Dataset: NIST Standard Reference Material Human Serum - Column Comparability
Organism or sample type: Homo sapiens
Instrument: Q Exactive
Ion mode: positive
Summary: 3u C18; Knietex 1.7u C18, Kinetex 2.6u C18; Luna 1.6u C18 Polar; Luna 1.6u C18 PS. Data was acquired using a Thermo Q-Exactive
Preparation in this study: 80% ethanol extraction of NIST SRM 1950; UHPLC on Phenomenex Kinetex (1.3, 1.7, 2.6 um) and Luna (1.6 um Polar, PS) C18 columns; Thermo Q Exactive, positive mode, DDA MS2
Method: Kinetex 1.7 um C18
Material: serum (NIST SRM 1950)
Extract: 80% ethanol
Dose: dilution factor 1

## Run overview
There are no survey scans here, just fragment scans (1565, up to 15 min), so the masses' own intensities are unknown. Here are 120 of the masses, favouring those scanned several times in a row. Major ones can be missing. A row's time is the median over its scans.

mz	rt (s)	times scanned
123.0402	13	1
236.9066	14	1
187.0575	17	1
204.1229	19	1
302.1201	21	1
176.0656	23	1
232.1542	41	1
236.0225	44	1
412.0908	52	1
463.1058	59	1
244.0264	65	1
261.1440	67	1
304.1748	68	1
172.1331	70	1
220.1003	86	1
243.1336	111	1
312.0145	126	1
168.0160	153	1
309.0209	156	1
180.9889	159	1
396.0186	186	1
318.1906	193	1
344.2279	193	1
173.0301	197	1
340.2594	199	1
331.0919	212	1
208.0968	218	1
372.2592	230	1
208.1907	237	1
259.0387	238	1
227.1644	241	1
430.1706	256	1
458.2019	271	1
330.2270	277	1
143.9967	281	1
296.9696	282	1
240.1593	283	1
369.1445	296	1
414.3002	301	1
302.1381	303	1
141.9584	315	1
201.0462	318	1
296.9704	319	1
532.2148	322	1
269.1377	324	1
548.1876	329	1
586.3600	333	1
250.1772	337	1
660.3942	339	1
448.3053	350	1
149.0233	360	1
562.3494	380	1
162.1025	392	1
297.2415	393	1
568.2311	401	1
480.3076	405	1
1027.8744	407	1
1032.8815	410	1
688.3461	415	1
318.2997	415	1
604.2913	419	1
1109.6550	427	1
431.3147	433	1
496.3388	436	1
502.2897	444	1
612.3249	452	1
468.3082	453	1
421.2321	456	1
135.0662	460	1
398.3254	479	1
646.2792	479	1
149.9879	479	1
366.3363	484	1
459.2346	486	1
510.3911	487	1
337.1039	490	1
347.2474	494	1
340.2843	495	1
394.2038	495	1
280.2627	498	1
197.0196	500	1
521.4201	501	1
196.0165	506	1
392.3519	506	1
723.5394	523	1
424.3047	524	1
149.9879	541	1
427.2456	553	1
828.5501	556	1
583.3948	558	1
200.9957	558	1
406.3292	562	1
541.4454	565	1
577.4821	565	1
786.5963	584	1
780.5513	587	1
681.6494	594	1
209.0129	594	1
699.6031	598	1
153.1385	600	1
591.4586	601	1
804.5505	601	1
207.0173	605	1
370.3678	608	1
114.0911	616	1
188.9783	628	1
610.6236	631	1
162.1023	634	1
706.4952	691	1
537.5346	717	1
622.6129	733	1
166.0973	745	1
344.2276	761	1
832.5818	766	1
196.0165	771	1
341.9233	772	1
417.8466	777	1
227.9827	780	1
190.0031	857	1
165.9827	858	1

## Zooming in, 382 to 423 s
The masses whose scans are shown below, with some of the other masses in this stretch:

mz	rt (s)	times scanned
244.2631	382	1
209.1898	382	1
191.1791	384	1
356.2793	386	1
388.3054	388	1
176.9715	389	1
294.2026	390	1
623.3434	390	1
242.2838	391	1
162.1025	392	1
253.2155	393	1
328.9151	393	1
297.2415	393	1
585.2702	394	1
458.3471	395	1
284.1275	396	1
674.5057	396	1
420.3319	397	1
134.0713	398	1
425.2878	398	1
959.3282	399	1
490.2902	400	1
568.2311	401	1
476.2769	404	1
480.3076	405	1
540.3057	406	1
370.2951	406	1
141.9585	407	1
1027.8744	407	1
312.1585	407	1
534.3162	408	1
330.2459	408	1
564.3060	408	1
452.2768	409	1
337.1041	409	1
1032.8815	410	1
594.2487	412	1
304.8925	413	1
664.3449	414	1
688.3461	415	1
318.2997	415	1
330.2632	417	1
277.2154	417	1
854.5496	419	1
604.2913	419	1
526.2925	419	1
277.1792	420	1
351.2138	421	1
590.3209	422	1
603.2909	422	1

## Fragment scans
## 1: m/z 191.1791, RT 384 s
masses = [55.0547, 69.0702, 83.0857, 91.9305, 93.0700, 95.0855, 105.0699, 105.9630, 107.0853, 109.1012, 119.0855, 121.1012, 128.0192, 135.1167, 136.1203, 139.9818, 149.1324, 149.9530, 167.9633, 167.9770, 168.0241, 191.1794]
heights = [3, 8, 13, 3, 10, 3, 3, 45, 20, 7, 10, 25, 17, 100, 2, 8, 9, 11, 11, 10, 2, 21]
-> Ion formula probably C14H23+. Confidence 0.74.
Peak formulas, by exact mass:
  191.1794: C14H23+ precursor
  149.1324: C11H17+ (C3H6 lost)
  135.1167: C10H15+ (C4H8 lost)
  121.1012: C9H13+ (C5H10 lost)
  119.0855: C9H11+ (C5H12 lost)
  109.1012: C8H13+ (C6H10 lost)
  107.0853: C8H11+ (C6H12 lost)
  93.0700: C7H9+ (C7H14 lost)
  83.0857: C6H11+
  69.0702: C5H9+

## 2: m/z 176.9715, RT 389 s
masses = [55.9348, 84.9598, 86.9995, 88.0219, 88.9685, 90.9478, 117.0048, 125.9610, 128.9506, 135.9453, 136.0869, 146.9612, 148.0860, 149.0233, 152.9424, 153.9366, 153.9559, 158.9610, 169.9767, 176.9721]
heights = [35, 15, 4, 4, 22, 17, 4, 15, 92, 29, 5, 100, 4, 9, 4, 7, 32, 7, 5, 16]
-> Reads as inorganic or metal-containing ion. Confidence 0.80.

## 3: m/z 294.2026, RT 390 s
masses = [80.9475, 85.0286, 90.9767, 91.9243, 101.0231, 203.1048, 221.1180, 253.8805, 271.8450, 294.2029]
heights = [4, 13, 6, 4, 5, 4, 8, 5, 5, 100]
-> Ion formula probably C15H29NNaO3+. This ion alone may not settle the call.

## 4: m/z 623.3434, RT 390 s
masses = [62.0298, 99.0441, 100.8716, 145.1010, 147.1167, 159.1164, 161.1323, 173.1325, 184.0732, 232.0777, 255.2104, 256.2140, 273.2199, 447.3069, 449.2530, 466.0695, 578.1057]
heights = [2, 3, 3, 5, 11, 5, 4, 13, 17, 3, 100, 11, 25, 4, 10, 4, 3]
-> Likely formula C33H50O11 ([M+H]+, ion C33H51O11+). Confidence 0.83.
Peak formulas, by exact mass:
  449.2530: C25H37O7+
  255.2104: C19H27+
  173.1325: C13H17+
  159.1164: C12H15+
  147.1167: C11H15+
  145.1010: C11H13+

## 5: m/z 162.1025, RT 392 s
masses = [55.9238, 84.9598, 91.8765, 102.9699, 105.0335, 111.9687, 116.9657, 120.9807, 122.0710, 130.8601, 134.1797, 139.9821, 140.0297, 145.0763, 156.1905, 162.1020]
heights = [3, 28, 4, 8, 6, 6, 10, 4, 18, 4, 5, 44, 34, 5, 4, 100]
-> Reads as inorganic or metal-containing ion. Confidence 0.80.

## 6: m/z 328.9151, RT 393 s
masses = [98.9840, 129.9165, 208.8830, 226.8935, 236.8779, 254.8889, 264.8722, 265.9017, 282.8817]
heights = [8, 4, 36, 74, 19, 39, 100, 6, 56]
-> Reads as inorganic or metal-containing ion. Confidence 0.80.

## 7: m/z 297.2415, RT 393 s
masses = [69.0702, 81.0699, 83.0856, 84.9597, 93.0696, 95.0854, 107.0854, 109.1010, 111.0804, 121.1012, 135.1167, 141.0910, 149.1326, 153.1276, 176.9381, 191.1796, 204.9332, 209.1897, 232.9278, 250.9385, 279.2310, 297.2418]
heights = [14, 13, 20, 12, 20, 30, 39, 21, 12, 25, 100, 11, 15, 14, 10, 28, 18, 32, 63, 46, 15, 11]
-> Ion formula probably C18H33O3+. Confidence 0.65.
Peak formulas, by exact mass:
  297.2418: C18H33O3+ precursor
  279.2310: C18H31O2+ (H2O lost)
  209.1897: C14H25O+ (C4H8O2 lost)
  191.1796: C14H23+
  153.1276: C10H17O+
  149.1326: C11H17+
  141.0910: C8H13O2+
  135.1167: C10H15+
  121.1012: C9H13+
  111.0804: C7H11O+
  109.1010: C8H13+
  107.0854: C8H11+
  95.0854: C7H11+
  93.0696: C7H9+
  83.0856: C6H11+
  81.0699: C6H9+
  69.0702: C5H9+

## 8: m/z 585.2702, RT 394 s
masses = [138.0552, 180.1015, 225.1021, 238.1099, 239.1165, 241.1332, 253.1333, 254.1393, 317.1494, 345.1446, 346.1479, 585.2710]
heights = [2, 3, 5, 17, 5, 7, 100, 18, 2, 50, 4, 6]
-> Likely formula C33H36N4O6 ([M+H]+, ion C33H37N4O6+). Confidence 0.92.
Peak formulas, by exact mass:
  585.2710: C33H37N4O6+ precursor
  345.1446: C18H21N2O5+
  253.1333: C16H17N2O+
  241.1332: C15H17N2O+
  238.1099: C15H14N2O+•
  225.1021: C14H13N2O+
Chance of each structure for C33H36N4O6 [M+H]+:
  C=CC1=C(C)C(=Cc2[nH]c(Cc3[nH]c(C=C4NC(=O)C(C)=C4CCC(=O)O)c(CCC(=O)O)c3C)c(C)c2C=C)NC1=O: 0.14
  C=CC1=C(C)C(=O)NC1=Cc1[nH]c(Cc2[nH]c(C=C3NC(=O)C(C)=C3CCC(=O)O)c(CCC(=O)O)c2C)c(C=C)c1C: 0.07
  C=C=c1c(C)c(O)[nH]c1=Cc1[nH]c(Cc2[nH]c(C=c3[nH]c(O)c(C)c3=CCC(=O)O)c(CCC(=O)O)c2C)c(C)c1C=C: 0.04
  none of these: 0.75

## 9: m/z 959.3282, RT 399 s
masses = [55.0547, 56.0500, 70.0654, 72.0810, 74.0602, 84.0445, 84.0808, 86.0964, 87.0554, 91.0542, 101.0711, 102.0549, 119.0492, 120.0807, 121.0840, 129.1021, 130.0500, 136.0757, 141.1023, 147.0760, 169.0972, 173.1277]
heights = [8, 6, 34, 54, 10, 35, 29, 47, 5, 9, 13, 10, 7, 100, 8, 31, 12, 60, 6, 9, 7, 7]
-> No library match. No formula scored well. Small ions: 169.0972 C8H13N2O2+, 147.0760 C5H11N2O3+, 141.1023 C7H13N2O+, 136.0757 C8H10NO+, 130.0500 C5H8NO3+, 129.1021 C6H13N2O+, 120.0807 C8H10N+, 102.0549 C4H8NO2+, 101.0711 C4H9N2O+, 91.0542 C7H7+, 87.0554 C3H7N2O+, 86.0964 C5H12N+, 84.0808 C5H10N+, 84.0445 C4H6NO+, 74.0602 C3H8NO+, 72.0810 C4H10N+, 70.0654 C4H8N+, 56.0500 C3H6N+, 55.0547 C4H7+. Possible markers: 136.0757 (tyrosine immonium), 120.0807 (phenylalanine immonium), 86.0964 (leucine or isoleucine immonium).

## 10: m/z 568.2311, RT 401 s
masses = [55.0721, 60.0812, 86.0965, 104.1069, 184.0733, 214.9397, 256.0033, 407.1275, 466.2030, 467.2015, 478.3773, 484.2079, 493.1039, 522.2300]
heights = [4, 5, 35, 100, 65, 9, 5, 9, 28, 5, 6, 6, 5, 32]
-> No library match. No formula scored well. Small ions: 104.1069 C5H14NO+, 86.0965 C5H12N+, 60.0812 C3H10N+. Possible markers: 104.1069 (choline).

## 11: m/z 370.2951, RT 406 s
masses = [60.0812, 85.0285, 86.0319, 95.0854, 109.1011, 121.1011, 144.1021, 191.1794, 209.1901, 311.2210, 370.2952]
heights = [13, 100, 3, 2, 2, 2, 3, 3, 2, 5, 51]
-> Likely formula C21H40NO4 ([M]+, ion C21H40NO4+). Confidence 0.89.
Peak formulas, by exact mass:
  370.2952: C21H40NO4+ precursor
  311.2210: C18H31O4+ (C3H9N lost)
  85.0285: C4H5O2+
  60.0812: C3H10N+

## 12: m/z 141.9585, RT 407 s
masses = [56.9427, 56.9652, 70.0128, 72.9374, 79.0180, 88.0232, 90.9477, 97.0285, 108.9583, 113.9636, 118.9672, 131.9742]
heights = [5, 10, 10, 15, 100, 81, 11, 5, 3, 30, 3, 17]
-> Reads as inorganic or metal-containing ion. Confidence 0.80.

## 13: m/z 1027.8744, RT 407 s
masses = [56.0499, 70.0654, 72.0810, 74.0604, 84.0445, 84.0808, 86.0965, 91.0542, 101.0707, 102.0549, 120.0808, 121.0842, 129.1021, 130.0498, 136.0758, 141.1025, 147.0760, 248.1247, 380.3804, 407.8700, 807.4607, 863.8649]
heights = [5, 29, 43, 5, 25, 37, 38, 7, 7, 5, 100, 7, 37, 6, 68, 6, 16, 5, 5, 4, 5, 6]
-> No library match. No formula scored well. Small ions: 147.0760 C5H11N2O3+, 141.1025 C7H13N2O+, 136.0758 C8H10NO+, 130.0498 C5H8NO3+, 129.1021 C6H13N2O+, 120.0808 C8H10N+, 101.0707 C4H9N2O+, 91.0542 C7H7+, 86.0965 C5H12N+, 84.0808 C5H10N+, 84.0445 C4H6NO+, 72.0810 C4H10N+, 70.0654 C4H8N+, 56.0499 C3H6N+. Possible markers: 136.0758 (tyrosine immonium), 120.0808 (phenylalanine immonium), 86.0965 (leucine or isoleucine immonium).

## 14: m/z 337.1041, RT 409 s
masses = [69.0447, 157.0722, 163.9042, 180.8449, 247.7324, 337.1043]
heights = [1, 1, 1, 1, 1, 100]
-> Ion formula probably C18H18NaO5+. This ion alone may not settle the call.

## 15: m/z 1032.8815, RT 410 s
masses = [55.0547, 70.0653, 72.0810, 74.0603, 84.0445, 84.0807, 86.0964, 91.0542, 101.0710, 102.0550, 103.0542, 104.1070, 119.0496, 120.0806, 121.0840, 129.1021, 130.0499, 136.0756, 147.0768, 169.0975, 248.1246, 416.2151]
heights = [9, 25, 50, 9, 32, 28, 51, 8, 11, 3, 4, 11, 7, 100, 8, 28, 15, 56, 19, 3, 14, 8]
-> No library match. No formula scored well. Small ions: 147.0768 C5H11N2O3+, 136.0756 C8H10NO+, 130.0499 C5H8NO3+, 129.1021 C6H13N2O+, 120.0806 C8H10N+, 104.1070 C5H14NO+, 101.0710 C4H9N2O+, 91.0542 C7H7+, 86.0964 C5H12N+, 84.0807 C5H10N+, 84.0445 C4H6NO+, 74.0603 C3H8NO+, 72.0810 C4H10N+, 70.0653 C4H8N+, 55.0547 C4H7+. Possible markers: 136.0756 (tyrosine immonium), 120.0806 (phenylalanine immonium), 86.0964 (leucine or isoleucine immonium).

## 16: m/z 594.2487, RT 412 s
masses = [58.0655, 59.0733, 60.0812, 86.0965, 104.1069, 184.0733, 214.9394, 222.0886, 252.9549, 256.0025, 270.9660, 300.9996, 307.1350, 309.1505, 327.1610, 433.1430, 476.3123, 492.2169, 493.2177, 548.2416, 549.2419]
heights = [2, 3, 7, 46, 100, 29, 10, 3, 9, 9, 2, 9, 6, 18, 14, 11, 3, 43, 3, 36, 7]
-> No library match. No formula scored well. Small ions: 104.1069 C5H14NO+, 86.0965 C5H12N+, 60.0812 C3H10N+. Possible markers: 104.1069 (choline).

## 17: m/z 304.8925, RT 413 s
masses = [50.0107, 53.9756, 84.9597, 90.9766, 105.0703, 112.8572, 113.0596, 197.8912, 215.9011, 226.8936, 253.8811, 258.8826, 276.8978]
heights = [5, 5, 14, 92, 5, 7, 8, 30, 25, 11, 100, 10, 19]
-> Reads as inorganic or metal-containing ion. Confidence 0.80.

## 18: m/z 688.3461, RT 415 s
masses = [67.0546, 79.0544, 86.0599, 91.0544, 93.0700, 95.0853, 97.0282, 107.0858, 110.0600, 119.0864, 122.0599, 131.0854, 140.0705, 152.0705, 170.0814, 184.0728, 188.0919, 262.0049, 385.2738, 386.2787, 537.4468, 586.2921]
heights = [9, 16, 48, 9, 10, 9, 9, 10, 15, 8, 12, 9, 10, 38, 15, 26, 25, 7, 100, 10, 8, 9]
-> [M+H]+ of C33H54NO12P; a weak lead is CCC=CCC=CCC=CCC=CCC=CCC=CCCC(=O)OC(CO)COP(=O)(O)OCCNCC1(O)OCC(O)C(O)C1O or something close to it. Confidence 0.51.
Peak formulas, by exact mass:
  586.2921: C32H45NO7P+
  385.2738: C25H37O3+
  188.0919: C8H14NO4+
  184.0728: C5H15NO4P+
  170.0814: C8H12NO3+
  152.0705: C8H10NO2+
  140.0705: C7H10NO2+
  131.0854: C10H11+
  122.0599: C7H8NO+
  119.0864: C9H11+
  110.0600: C6H8NO+
  107.0858: C8H11+
  97.0282: C5H5O2+
  95.0853: C7H11+
  93.0700: C7H9+
  91.0544: C7H7+
  86.0599: C4H8NO+
  79.0544: C6H7+
  67.0546: C5H7+

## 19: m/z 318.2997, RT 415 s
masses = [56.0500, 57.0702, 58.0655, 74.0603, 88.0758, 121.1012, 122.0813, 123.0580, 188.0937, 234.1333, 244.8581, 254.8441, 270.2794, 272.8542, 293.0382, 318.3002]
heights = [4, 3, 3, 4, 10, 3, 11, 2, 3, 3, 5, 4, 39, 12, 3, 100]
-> Ion formula probably C18H40NO3+. Confidence 0.66.
Peak formulas, by exact mass:
  318.3002: C18H40NO3+ precursor
  270.2794: C17H36NO+ (CH4O2 lost)
  122.0813: C4H12NO3+
  121.1012: C9H13+
  88.0758: C4H10NO+
  74.0603: C3H8NO+
  58.0655: C3H8N+
  57.0702: C4H9+
  56.0500: C3H6N+

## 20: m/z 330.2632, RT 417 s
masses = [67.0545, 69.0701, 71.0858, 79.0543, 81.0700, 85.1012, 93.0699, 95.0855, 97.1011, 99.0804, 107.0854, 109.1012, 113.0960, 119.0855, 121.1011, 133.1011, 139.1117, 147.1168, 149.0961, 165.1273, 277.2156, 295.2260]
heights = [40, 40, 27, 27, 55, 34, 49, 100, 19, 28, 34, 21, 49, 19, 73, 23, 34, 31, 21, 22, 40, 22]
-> [M+NH4]+ of C18H32O4; a weak lead is CCCCCC1OC1CC1OC1CCCCCCCC(=O)O or something close to it. Confidence 0.52.
Peak formulas, by exact mass:
  295.2260: C18H31O3+ (H2O + NH3 lost)
  277.2156: C18H29O2+ (2 H2O + NH3 lost)
  165.1273: C11H17O+
  149.0961: C10H13O+
  147.1168: C11H15+
  139.1117: C9H15O+
  133.1011: C10H13+
  121.1011: C9H13+
  119.0855: C9H11+
  113.0960: C7H13O+
  109.1012: C8H13+
  107.0854: C8H11+
  99.0804: C6H11O+
  97.1011: C7H13+
  95.0855: C7H11+
  93.0699: C7H9+
  85.1012: C6H13+
  81.0700: C6H9+
  79.0543: C6H7+
  71.0858: C5H11+
  69.0701: C5H9+
  67.0545: C5H7+
Chance of each structure for C18H32O4 [M+NH4]+:
  CCCCCC1OC1CC1OC1CCCCCCCC(=O)O: 0.41
  none of these: 0.59

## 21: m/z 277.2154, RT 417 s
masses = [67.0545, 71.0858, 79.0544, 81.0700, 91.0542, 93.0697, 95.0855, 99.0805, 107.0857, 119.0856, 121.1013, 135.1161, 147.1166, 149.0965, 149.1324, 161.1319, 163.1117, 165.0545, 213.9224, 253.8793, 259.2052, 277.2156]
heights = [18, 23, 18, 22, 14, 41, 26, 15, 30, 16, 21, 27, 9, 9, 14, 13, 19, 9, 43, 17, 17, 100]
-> Elutes with scan 20, and together they fit one molecule, C18H32O4, as [M+NH4]+ there and [M+H-2H2O]+ here. So this ion is probably C18H29O2+.
Peak formulas, by exact mass:
  277.2156: C18H29O2+ precursor
  259.2052: C18H27O+ (H2O lost)
  163.1117: C11H15O+
  161.1319: C12H17+
  149.1324: C11H17+
  149.0965: C10H13O+
  147.1166: C11H15+
  135.1161: C10H15+
  121.1013: C9H13+
  119.0856: C9H11+
  107.0857: C8H11+
  99.0805: C6H11O+
  95.0855: C7H11+
  93.0697: C7H9+
  91.0542: C7H7+
  81.0700: C6H9+
  79.0544: C6H7+
  71.0858: C5H11+
  67.0545: C5H7+

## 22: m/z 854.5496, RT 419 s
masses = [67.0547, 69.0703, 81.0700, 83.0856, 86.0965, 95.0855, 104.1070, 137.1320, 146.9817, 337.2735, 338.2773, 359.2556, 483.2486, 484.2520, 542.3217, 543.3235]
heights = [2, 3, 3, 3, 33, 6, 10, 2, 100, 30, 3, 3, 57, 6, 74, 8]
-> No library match. No formula scored well. Small ions: 104.1070 C5H14NO+, 95.0855 C7H11+, 86.0965 C5H12N+. Possible markers: 86.0965 (leucine or isoleucine immonium).

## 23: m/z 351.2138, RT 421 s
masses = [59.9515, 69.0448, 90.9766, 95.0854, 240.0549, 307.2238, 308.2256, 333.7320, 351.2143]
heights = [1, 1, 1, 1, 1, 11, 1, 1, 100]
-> Ion formula probably C18H32NaO5+. A better scan would help confirm this. Confidence 0.72.
Peak formulas, by exact mass:
  351.2143: C18H32NaO5+ precursor
  307.2238: C17H32NaO3+ (CO2 lost)
  95.0854: C7H11+

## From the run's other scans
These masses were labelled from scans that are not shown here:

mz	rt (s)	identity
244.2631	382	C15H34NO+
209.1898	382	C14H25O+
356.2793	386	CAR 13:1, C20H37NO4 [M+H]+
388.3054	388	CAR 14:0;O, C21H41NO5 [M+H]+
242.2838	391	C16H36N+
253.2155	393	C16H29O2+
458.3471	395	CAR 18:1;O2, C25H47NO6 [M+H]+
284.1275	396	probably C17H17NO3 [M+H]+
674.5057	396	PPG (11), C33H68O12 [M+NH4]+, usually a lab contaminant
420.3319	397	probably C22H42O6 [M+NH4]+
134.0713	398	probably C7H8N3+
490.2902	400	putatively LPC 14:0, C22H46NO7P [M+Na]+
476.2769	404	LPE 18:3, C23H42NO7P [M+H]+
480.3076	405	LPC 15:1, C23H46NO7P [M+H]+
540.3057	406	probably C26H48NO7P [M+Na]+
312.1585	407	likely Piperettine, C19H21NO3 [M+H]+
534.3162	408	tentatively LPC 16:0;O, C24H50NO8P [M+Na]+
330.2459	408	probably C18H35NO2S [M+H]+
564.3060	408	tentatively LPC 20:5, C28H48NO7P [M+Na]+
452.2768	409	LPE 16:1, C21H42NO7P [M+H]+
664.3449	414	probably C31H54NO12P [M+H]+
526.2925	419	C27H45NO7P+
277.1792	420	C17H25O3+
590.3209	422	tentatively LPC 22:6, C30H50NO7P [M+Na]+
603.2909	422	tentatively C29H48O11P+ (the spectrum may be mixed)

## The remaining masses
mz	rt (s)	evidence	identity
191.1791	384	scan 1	tentatively C14H23+
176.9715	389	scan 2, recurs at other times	probably an inorganic or metal-containing ion (perhaps background, or a peak's tail)
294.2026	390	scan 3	tentatively C15H29NNaO3+
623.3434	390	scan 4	probably C33H50O11 [M+H]+
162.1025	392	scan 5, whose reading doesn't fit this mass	unknown
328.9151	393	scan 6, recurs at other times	probably an inorganic or metal-containing ion (perhaps background, or a peak's tail)
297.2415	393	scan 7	tentatively C18H33O3+
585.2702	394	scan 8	probably C33H36N4O6 [M+H]+
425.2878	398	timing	probably [M+Na]+ of the molecule that gives 420.3319 (C22H42O6)
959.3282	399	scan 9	unknown
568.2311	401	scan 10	unknown
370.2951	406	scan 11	probably C21H40NO4 [M]+
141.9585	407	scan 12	probably an inorganic or metal-containing ion
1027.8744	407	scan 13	unknown
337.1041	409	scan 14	tentatively C18H18NaO5+
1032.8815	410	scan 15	unknown
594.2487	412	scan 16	unknown
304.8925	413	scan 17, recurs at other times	probably an inorganic or metal-containing ion (perhaps background, or a peak's tail)
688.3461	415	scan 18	tentatively CCC=CCC=CCC=CCC=CCC=CCC=CCCC(=O)OC(CO)COP(=O)(O)OCCNCC1(O)OCC(O)C(O)C1O or an isomer, C33H54NO12P [M+H]+
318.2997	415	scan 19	tentatively C18H40NO3+
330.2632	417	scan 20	tentatively CCCCCC1OC1CC1OC1CCCCCCCC(=O)O or an isomer, C18H32O4 [M+NH4]+
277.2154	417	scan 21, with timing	probably [M+H-2H2O]+ of the molecule that gives 330.2632 (tentatively CCCCCC1OC1CC1OC1CCCCCCCC(=O)O or an isomer)
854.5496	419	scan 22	unknown
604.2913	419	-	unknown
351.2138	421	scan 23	tentatively C18H32NaO5+

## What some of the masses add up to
- At 397 s, 2 masses probably come from one molecule, C22H42O6: 420.3319 [M+NH4]+ and 425.2878 [M+Na]+.
- At 417 s, 2 masses probably come from one molecule, tentatively CCCCCC1OC1CC1OC1CCCCCCCC(=O)O or an isomer (C18H32O4): 330.2632 [M+NH4]+ and 277.2154 [M+H-2H2O]+.